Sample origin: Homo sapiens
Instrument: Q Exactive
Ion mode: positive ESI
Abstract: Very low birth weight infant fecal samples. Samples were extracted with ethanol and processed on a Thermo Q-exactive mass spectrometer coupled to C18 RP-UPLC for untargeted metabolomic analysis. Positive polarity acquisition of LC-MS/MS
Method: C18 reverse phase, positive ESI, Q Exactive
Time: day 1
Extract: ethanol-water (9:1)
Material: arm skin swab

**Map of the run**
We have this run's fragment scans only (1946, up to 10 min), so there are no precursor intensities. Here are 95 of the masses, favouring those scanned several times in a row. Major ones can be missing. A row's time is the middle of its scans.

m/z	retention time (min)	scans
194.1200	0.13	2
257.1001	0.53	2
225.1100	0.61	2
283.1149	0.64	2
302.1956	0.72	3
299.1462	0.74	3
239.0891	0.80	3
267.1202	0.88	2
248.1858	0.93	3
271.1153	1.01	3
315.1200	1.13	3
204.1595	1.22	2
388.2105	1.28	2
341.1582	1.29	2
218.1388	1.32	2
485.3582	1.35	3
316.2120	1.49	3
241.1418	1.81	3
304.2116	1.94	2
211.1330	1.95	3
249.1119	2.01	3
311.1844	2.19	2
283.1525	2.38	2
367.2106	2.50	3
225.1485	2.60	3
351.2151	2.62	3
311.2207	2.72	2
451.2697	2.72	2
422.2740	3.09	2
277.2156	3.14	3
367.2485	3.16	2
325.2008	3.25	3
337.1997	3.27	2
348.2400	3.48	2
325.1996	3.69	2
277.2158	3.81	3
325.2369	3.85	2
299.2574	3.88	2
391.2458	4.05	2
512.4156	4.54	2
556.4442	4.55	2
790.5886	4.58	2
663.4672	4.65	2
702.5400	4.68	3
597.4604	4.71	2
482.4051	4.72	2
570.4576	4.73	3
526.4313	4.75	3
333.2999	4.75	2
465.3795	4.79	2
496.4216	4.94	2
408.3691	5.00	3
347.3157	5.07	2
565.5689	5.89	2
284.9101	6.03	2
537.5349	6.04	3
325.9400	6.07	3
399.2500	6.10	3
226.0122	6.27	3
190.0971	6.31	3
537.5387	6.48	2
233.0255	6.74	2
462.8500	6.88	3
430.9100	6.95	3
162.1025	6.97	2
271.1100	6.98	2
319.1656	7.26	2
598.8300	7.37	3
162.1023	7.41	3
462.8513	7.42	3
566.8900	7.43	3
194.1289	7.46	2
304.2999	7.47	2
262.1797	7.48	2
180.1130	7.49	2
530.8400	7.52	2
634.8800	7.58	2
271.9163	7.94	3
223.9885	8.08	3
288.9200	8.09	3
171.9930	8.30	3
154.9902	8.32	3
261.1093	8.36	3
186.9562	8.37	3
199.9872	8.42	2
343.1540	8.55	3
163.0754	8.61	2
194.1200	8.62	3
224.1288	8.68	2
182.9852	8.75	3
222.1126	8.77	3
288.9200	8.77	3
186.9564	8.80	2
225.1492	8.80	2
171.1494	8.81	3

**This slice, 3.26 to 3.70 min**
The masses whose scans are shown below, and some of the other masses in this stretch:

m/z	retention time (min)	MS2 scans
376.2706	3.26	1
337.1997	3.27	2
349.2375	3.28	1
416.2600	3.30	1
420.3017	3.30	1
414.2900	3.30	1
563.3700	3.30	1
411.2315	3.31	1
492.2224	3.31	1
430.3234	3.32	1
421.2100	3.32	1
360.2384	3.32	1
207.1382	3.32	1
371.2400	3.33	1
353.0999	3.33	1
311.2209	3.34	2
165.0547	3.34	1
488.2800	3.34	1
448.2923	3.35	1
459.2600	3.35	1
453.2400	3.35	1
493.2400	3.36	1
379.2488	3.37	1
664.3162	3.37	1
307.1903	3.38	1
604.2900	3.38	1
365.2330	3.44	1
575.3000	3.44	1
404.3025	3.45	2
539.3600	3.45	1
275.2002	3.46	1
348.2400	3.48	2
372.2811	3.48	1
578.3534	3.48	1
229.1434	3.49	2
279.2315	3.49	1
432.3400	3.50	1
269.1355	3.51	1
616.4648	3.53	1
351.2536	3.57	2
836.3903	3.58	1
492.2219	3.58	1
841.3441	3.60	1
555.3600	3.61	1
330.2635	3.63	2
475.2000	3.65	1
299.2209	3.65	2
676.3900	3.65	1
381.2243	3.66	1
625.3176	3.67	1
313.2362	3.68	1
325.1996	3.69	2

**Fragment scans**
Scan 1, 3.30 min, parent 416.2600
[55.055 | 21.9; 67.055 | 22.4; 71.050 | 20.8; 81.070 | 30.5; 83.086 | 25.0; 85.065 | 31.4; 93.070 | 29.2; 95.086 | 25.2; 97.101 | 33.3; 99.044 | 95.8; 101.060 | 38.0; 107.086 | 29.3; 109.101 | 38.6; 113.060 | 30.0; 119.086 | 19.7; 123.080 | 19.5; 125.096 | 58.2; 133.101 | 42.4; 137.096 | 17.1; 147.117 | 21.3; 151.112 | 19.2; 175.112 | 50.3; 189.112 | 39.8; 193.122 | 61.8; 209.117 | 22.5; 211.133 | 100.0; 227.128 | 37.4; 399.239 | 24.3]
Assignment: Low-mass fragments fit 147.117 C11H15+, 133.101 C10H13+, 119.086 C9H11+, 109.101 C8H13+, 107.086 C8H11+, 97.101 C7H13+, 95.086 C7H11+, 93.070 C7H9+, 83.086 C6H11+, 81.070 C6H9+, 71.050 C4H7O+, 67.055 C5H7+, 55.055 C4H7+. No formula scored well. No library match.

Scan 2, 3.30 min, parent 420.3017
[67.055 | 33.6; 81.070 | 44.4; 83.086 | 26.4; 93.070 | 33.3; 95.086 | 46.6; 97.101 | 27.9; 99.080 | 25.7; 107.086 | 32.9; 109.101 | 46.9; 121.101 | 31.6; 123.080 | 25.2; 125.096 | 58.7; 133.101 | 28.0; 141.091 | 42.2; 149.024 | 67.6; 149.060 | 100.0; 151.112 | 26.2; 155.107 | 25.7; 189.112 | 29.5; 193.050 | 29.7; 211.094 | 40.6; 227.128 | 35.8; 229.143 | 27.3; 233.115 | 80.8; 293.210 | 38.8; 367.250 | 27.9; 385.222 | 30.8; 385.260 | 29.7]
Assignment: Low-mass fragments fit 133.101 C10H13+, 121.101 C9H13+, 109.101 C8H13+, 107.086 C8H11+, 97.101 C7H13+, 95.086 C7H11+, 93.070 C7H9+, 83.086 C6H11+, 81.070 C6H9+, 67.055 C5H7+. No formula scored well. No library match.

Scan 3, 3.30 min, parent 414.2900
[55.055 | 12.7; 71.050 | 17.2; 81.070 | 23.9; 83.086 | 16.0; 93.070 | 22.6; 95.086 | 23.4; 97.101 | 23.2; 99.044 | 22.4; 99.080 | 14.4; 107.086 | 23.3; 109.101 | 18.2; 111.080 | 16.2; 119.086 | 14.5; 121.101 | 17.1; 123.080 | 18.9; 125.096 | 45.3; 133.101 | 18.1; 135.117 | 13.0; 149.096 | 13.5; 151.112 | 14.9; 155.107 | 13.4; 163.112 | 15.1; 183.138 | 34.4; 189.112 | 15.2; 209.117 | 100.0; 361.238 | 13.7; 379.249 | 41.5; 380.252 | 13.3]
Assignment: Low-mass fragments fit 135.117 C10H15+, 133.101 C10H13+, 121.101 C9H13+, 119.086 C9H11+, 109.101 C8H13+, 107.086 C8H11+, 97.101 C7H13+, 95.086 C7H11+, 93.070 C7H9+, 83.086 C6H11+, 81.070 C6H9+, 71.050 C4H7O+, 55.055 C4H7+. No formula scored well. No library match.

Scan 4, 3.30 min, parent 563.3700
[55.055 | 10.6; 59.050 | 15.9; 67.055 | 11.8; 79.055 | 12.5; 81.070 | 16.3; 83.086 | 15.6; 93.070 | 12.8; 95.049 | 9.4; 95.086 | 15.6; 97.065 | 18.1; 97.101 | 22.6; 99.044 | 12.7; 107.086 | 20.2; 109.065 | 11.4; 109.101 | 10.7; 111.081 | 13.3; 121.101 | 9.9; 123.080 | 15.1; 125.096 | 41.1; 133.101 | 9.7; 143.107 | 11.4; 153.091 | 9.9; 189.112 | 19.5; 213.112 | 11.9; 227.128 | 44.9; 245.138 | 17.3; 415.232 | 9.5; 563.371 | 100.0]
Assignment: Low-mass fragments fit 133.101 C10H13+, 121.101 C9H13+, 109.101 C8H13+, 107.086 C8H11+, 97.101 C7H13+, 95.086 C7H11+, 93.070 C7H9+, 83.086 C6H11+, 81.070 C6H9+, 79.055 C6H7+, 67.055 C5H7+, 59.050 C3H7O+, 55.055 C4H7+. Formula candidates: C29H56O8P+, score 0.31; C31H51N2O7+, score 0.16; C36H51O5+, score 0.08. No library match.

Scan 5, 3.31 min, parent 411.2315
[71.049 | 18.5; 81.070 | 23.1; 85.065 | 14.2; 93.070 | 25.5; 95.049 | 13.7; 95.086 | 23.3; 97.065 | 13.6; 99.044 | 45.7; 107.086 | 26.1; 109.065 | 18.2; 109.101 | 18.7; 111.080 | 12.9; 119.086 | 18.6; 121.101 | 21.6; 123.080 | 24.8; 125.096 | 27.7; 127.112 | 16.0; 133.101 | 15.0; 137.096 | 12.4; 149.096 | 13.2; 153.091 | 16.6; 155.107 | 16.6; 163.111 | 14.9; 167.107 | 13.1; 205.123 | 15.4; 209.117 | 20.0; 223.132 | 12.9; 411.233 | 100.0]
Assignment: Low-mass fragments fit 133.101 C10H13+, 121.101 C9H13+, 119.086 C9H11+, 109.101 C8H13+, 107.086 C8H11+, 95.086 C7H11+, 93.070 C7H9+, 81.070 C6H9+, 71.049 C4H7O+. Formula candidates: C29H31O2+, score 0.37. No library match.

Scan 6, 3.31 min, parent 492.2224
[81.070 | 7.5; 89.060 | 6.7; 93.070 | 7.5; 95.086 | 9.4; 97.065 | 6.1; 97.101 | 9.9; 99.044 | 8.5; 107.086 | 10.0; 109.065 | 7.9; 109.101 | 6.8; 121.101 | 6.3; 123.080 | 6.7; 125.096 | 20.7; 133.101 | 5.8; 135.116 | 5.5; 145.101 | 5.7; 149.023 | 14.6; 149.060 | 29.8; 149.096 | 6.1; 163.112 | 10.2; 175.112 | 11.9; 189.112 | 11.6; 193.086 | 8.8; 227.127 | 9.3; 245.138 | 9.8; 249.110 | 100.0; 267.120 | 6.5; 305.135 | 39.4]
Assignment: Tentative composition C25H34NO9+. This scan alone may not settle the call.

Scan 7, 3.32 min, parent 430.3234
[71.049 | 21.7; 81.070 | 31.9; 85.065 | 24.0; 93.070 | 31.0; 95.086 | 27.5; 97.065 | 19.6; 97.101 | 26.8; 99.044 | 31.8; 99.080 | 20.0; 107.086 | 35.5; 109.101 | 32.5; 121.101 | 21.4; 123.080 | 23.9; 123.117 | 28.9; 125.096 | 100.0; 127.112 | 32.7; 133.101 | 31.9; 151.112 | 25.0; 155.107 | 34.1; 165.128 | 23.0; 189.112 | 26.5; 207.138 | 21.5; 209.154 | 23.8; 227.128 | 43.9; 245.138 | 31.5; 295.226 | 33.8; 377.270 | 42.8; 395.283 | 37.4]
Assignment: Low-mass fragments fit 133.101 C10H13+, 123.117 C9H15+, 121.101 C9H13+, 109.101 C8H13+, 107.086 C8H11+, 97.101 C7H13+, 95.086 C7H11+, 93.070 C7H9+, 81.070 C6H9+. No formula scored well. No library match.

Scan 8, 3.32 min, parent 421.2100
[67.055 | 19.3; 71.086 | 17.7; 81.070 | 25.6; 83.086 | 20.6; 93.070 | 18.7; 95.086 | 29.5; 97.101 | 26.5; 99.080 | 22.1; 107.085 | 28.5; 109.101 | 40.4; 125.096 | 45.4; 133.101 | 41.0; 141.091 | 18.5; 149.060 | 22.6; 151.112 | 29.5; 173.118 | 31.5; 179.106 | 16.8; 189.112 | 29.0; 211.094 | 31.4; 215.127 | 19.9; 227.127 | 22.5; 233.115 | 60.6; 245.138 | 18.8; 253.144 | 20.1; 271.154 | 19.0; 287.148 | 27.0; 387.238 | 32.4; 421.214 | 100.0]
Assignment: Low-mass fragments fit 173.118 C9H17O3+, 133.101 C10H13+, 109.101 C8H13+, 107.085 C8H11+, 97.101 C7H13+, 95.086 C7H11+, 93.070 C7H9+, 83.086 C6H11+, 81.070 C6H9+, 71.086 C5H11+, 67.055 C5H7+. No formula scored well. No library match.

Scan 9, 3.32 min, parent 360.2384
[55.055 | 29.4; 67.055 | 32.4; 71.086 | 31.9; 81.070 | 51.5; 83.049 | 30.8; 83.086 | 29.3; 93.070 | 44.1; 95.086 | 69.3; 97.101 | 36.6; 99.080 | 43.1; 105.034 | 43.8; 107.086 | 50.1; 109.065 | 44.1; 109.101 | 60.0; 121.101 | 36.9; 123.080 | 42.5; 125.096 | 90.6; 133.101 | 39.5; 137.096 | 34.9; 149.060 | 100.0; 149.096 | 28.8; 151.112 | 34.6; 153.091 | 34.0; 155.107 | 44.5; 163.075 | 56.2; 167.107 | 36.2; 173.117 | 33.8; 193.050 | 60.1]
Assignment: Ion C18H34NO6+, likely [M+NH4]+ of C18H30O6; structure open.
Peak formulas, by exact mass: 193.050 = C10H9O4+; 173.117 = C9H17O3+; 167.107 = C10H15O2+; 163.075 = C10H11O2+; 155.107 = C9H15O2+; 153.091 = C9H13O2+; 151.112 = C10H15O+; 149.096 = C10H13O+; 149.060 = C9H9O2+; 137.096 = C9H13O+; 133.101 = C10H13+; 125.096 = C8H13O+; 123.080 = C8H11O+; 121.101 = C9H13+; 109.101 = C8H13+; 109.065 = C7H9O+; 107.086 = C8H11+; 105.034 = C7H5O+; 99.080 = C6H11O+; 97.101 = C7H13+; 95.086 = C7H11+; 93.070 = C7H9+; 83.086 = C6H11+; 83.049 = C5H7O+; 81.070 = C6H9+; 71.086 = C5H11+; 67.055 = C5H7+; 55.055 = C4H7+

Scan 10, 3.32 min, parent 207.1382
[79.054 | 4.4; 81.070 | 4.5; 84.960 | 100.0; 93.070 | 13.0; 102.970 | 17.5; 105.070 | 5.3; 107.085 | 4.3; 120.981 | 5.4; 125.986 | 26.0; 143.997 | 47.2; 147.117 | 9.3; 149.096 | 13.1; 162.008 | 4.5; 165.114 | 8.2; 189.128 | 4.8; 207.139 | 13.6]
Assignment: Tentative composition C13H19O2+. May be an in-source fragment. Some main peaks are unassigned, so the spectrum may be mixed.

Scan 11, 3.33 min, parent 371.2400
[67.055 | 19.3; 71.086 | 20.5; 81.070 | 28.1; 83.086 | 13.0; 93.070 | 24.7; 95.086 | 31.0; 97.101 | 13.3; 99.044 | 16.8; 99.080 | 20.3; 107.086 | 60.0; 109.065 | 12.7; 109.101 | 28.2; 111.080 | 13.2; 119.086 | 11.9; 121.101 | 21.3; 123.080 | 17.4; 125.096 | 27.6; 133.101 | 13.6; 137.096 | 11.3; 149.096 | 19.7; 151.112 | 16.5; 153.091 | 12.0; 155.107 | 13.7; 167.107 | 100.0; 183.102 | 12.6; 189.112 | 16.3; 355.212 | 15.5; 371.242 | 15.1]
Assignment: Tentative composition C20H35O6+. Another ion of the same compound would help confirm this.
Peak formulas, by exact mass: 371.242 = C20H35O6+ (precursor); 355.212 = C19H31O6+; 189.112 = C9H17O4+; 183.102 = C10H15O3+; 167.107 = C10H15O2+; 155.107 = C9H15O2+; 153.091 = C9H13O2+; 151.112 = C10H15O+; 149.096 = C10H13O+; 137.096 = C9H13O+; 133.101 = C10H13+; 125.096 = C8H13O+; 123.080 = C8H11O+; 121.101 = C9H13+; 119.086 = C9H11+; 111.080 = C7H11O+; 109.101 = C8H13+; 109.065 = C7H9O+; 107.086 = C8H11+; 99.080 = C6H11O+; 99.044 = C5H7O2+; 97.101 = C7H13+; 95.086 = C7H11+; 93.070 = C7H9+; 83.086 = C6H11+; 81.070 = C6H9+; 71.086 = C5H11+; 67.055 = C5H7+

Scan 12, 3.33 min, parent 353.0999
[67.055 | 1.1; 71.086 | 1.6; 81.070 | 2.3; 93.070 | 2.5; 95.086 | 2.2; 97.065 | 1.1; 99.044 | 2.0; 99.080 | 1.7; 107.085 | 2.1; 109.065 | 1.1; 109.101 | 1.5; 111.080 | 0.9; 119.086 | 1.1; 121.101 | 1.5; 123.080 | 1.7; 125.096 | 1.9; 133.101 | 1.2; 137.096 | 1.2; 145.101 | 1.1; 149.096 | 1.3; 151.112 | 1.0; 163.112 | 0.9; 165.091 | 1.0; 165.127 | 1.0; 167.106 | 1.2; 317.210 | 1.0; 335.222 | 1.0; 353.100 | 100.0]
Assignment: Ion C18H18NaO6+, likely [M+Na]+ of C18H18O6; structure open. This scan alone may not settle the call.
Peak formulas, by exact mass: 353.100 = C18H18NaO6+ (precursor); 167.106 = C10H15O2+; 165.091 = C10H13O2+; 163.112 = C11H15O+; 151.112 = C10H15O+; 149.096 = C10H13O+; 145.101 = C11H13+; 137.096 = C9H13O+; 133.101 = C10H13+; 125.096 = C8H13O+; 123.080 = C8H11O+; 121.101 = C9H13+; 119.086 = C9H11+; 111.080 = C7H11O+; 109.101 = C8H13+; 109.065 = C7H9O+; 107.085 = C8H11+; 99.080 = C6H11O+; 99.044 = C5H7O2+; 97.065 = C6H9O+; 95.086 = C7H11+; 93.070 = C7H9+; 81.070 = C6H9+; 71.086 = C5H11+; 67.055 = C5H7+

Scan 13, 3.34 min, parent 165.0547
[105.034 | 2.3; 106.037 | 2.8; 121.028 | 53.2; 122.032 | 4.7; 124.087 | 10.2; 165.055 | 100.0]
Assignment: Tentative composition C9H9O3+.
Peak formulas, by exact mass: 165.055 = C9H9O3+ (precursor); 121.028 = C7H5O2+; 105.034 = C7H5O+

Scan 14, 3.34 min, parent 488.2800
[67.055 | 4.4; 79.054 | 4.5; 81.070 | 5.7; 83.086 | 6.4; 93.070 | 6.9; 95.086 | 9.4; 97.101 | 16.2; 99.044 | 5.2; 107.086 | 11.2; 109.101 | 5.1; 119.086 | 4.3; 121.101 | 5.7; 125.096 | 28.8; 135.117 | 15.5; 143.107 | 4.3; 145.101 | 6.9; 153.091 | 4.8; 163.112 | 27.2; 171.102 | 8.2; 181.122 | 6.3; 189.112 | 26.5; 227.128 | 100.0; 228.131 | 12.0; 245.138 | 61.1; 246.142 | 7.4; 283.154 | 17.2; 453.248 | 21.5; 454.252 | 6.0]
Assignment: Low-mass fragments fit 145.101 C11H13+, 135.117 C10H15+, 121.101 C9H13+, 109.101 C8H13+, 107.086 C8H11+, 97.101 C7H13+, 95.086 C7H11+, 93.070 C7H9+, 83.086 C6H11+, 81.070 C6H9+. No formula scored well. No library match.

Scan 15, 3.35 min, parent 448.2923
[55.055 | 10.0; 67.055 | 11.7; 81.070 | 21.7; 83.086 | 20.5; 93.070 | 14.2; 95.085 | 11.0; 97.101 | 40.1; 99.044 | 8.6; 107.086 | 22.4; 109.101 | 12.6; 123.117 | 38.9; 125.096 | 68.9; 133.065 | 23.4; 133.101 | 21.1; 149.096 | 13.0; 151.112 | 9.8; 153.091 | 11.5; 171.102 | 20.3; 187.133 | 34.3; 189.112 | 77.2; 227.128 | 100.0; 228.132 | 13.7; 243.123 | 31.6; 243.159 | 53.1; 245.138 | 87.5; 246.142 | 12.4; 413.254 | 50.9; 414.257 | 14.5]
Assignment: Tentative composition C22H42NO8+.
Peak formulas, by exact mass: 413.254 = C22H37O7+; 245.138 = C12H21O5+; 243.159 = C13H23O4+; 243.123 = C12H19O5+; 227.128 = C12H19O4+; 189.112 = C9H17O4+; 187.133 = C10H19O3+; 171.102 = C9H15O3+; 153.091 = C9H13O2+; 151.112 = C10H15O+; 149.096 = C10H13O+; 133.101 = C10H13+; 133.065 = C9H9O+; 125.096 = C8H13O+; 123.117 = C9H15+; 109.101 = C8H13+; 107.086 = C8H11+; 99.044 = C5H7O2+; 97.101 = C7H13+; 95.085 = C7H11+; 93.070 = C7H9+; 83.086 = C6H11+; 81.070 = C6H9+; 67.055 = C5H7+; 55.055 = C4H7+

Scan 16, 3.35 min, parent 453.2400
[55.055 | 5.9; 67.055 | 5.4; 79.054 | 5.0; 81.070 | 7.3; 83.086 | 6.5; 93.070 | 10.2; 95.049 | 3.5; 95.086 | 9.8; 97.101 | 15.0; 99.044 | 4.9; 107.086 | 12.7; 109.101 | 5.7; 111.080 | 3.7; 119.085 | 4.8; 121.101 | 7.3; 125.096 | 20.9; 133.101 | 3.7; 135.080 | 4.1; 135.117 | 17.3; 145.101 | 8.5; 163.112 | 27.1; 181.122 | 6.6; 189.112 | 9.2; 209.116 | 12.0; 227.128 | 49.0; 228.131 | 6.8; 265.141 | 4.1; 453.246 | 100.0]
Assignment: Low-mass fragments fit 145.101 C11H13+, 135.117 C10H15+, 133.101 C10H13+, 121.101 C9H13+, 119.085 C9H11+, 109.101 C8H13+, 107.086 C8H11+, 97.101 C7H13+, 95.086 C7H11+, 93.070 C7H9+, 83.086 C6H11+, 81.070 C6H9+, 79.054 C6H7+, 67.055 C5H7+, 55.055 C4H7+. No formula scored well. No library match.

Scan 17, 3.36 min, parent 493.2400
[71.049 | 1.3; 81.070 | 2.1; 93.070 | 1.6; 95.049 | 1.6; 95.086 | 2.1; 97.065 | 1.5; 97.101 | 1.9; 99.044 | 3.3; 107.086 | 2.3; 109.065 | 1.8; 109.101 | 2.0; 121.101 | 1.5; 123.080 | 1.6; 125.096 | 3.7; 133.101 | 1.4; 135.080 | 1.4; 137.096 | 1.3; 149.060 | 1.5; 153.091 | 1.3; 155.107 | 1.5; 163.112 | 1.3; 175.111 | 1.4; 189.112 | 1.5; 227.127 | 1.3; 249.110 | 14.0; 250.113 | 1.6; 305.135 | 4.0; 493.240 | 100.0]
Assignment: Ion C24H38NaO9+, likely [M+Na]+ of C24H38O9; structure open.
Peak formulas, by exact mass: 493.240 = C24H38NaO9+ (precursor); 305.135 = C15H22NaO5+; 249.110 = C12H18NaO4+; 227.127 = C12H19O4+; 189.112 = C9H17O4+; 175.111 = C12H15O+; 163.112 = C11H15O+; 155.107 = C9H15O2+; 153.091 = C9H13O2+; 149.060 = C9H9O2+; 137.096 = C9H13O+; 135.080 = C9H11O+; 133.101 = C10H13+; 125.096 = C8H13O+; 123.080 = C8H11O+; 121.101 = C9H13+; 109.101 = C8H13+; 109.065 = C7H9O+; 107.086 = C8H11+; 99.044 = C5H7O2+; 97.101 = C7H13+; 97.065 = C6H9O+; 95.086 = C7H11+; 95.049 = C6H7O+; 93.070 = C7H9+; 81.070 = C6H9+; 71.049 = C4H7O+

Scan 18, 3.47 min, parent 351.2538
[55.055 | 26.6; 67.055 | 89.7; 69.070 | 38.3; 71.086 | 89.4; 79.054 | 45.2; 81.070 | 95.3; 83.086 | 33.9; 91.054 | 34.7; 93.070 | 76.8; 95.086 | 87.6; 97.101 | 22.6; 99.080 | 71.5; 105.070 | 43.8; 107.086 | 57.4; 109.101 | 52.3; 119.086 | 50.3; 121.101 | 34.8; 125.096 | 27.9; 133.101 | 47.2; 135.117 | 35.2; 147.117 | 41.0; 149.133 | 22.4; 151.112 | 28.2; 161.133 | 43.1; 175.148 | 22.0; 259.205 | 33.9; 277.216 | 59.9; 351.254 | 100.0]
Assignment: Tentatively the lipid MG 18:3;O (C21H36O5, [M+H-H2O]+).
Peak formulas, by exact mass: 351.254 = C21H35O4+ (precursor); 277.216 = C18H29O2+; 259.205 = C18H27O+; 175.148 = C13H19+; 161.133 = C12H17+; 151.112 = C10H15O+; 149.133 = C11H17+; 147.117 = C11H15+; 135.117 = C10H15+; 133.101 = C10H13+; 125.096 = C8H13O+; 121.101 = C9H13+; 119.086 = C9H11+; 109.101 = C8H13+; 107.086 = C8H11+; 105.070 = C8H9+; 99.080 = C6H11O+; 97.101 = C7H13+; 95.086 = C7H11+; 93.070 = C7H9+; 91.054 = C7H7+; 83.086 = C6H11+; 81.070 = C6H9+; 79.054 = C6H7+; 71.086 = C5H11+; 69.070 = C5H9+; 67.055 = C5H7+; 55.055 = C4H7+

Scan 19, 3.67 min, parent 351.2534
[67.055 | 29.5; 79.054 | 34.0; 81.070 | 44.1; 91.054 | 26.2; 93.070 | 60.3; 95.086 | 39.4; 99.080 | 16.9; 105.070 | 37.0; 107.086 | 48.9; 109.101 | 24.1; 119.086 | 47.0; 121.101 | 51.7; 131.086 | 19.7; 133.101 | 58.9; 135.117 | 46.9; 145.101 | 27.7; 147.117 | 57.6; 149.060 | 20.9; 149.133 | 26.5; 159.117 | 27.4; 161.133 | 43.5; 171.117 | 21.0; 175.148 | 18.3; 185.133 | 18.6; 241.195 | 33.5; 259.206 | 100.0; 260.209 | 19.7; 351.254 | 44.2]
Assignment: Ion C21H35O4+, likely [M+H]+ of C21H34O4; structure open.
Peak formulas, by exact mass: 351.254 = C21H35O4+ (precursor); 259.206 = C18H27O+; 241.195 = C18H25+; 185.133 = C14H17+; 175.148 = C13H19+; 171.117 = C13H15+; 161.133 = C12H17+; 159.117 = C12H15+; 149.133 = C11H17+; 149.060 = C9H9O2+; 147.117 = C11H15+; 145.101 = C11H13+; 135.117 = C10H15+; 133.101 = C10H13+; 131.086 = C10H11+; 121.101 = C9H13+; 119.086 = C9H11+; 109.101 = C8H13+; 107.086 = C8H11+; 105.070 = C8H9+; 99.080 = C6H11O+; 95.086 = C7H11+; 93.070 = C7H9+; 91.054 = C7H7+; 81.070 = C6H9+; 79.054 = C6H7+; 67.055 = C5H7+

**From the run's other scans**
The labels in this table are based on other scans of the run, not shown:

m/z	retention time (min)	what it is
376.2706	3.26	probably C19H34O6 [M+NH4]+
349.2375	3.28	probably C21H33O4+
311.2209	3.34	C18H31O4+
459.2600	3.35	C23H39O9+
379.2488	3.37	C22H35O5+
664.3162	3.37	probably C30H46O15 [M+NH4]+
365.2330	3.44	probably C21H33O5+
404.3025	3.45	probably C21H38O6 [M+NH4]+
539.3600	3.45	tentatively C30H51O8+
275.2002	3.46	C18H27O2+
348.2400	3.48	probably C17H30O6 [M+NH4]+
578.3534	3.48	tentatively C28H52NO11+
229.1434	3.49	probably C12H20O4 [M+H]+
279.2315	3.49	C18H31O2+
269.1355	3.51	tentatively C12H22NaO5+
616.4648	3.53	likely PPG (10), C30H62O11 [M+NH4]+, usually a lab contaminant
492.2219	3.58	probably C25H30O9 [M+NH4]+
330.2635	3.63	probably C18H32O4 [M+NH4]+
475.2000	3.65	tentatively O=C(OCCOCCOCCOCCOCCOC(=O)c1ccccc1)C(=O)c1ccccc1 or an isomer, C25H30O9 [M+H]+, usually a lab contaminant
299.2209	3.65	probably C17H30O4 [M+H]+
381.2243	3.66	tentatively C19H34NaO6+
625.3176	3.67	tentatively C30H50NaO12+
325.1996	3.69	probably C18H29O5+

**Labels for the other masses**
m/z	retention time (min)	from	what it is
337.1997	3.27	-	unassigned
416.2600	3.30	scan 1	unassigned
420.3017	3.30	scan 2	unassigned
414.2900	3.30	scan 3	unassigned
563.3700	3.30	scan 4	unassigned
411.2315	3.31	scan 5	unassigned
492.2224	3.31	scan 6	tentatively C25H34NO9+
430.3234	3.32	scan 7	unassigned
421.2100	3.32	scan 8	unassigned
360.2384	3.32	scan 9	probably C18H30O6 [M+NH4]+
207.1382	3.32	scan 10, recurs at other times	tentatively C13H19O2+ (the spectrum may be mixed) (perhaps background, or a peak's tail)
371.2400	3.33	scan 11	tentatively C20H35O6+
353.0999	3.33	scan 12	probably C18H18O6 [M+Na]+
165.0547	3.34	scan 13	tentatively C9H9O3+
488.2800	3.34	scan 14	unassigned
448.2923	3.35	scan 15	tentatively C22H42NO8+
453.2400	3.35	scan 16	unassigned
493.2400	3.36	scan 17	probably C24H38O9 [M+Na]+
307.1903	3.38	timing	probably [M+H-2H2O]+ of the molecule that gives 360.2384 (C18H30O6)
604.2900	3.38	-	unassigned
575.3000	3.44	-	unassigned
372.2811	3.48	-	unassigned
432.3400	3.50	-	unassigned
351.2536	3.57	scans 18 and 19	tentatively MG 18:3;O, C21H36O5 [M+H-H2O]+
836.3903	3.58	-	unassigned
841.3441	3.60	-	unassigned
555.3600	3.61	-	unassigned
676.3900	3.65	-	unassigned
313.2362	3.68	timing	probably [M+H]+ of the molecule that gives 330.2635 (C18H32O4)

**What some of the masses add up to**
- At 3.32 min, 2 masses probably come from one molecule, C18H30O6: 360.2384 [M+NH4]+ and 307.1903 [M+H-2H2O]+.
- At 3.63 min, 2 masses probably come from one molecule, C18H32O4: 330.2635 [M+NH4]+ and 313.2362 [M+H]+.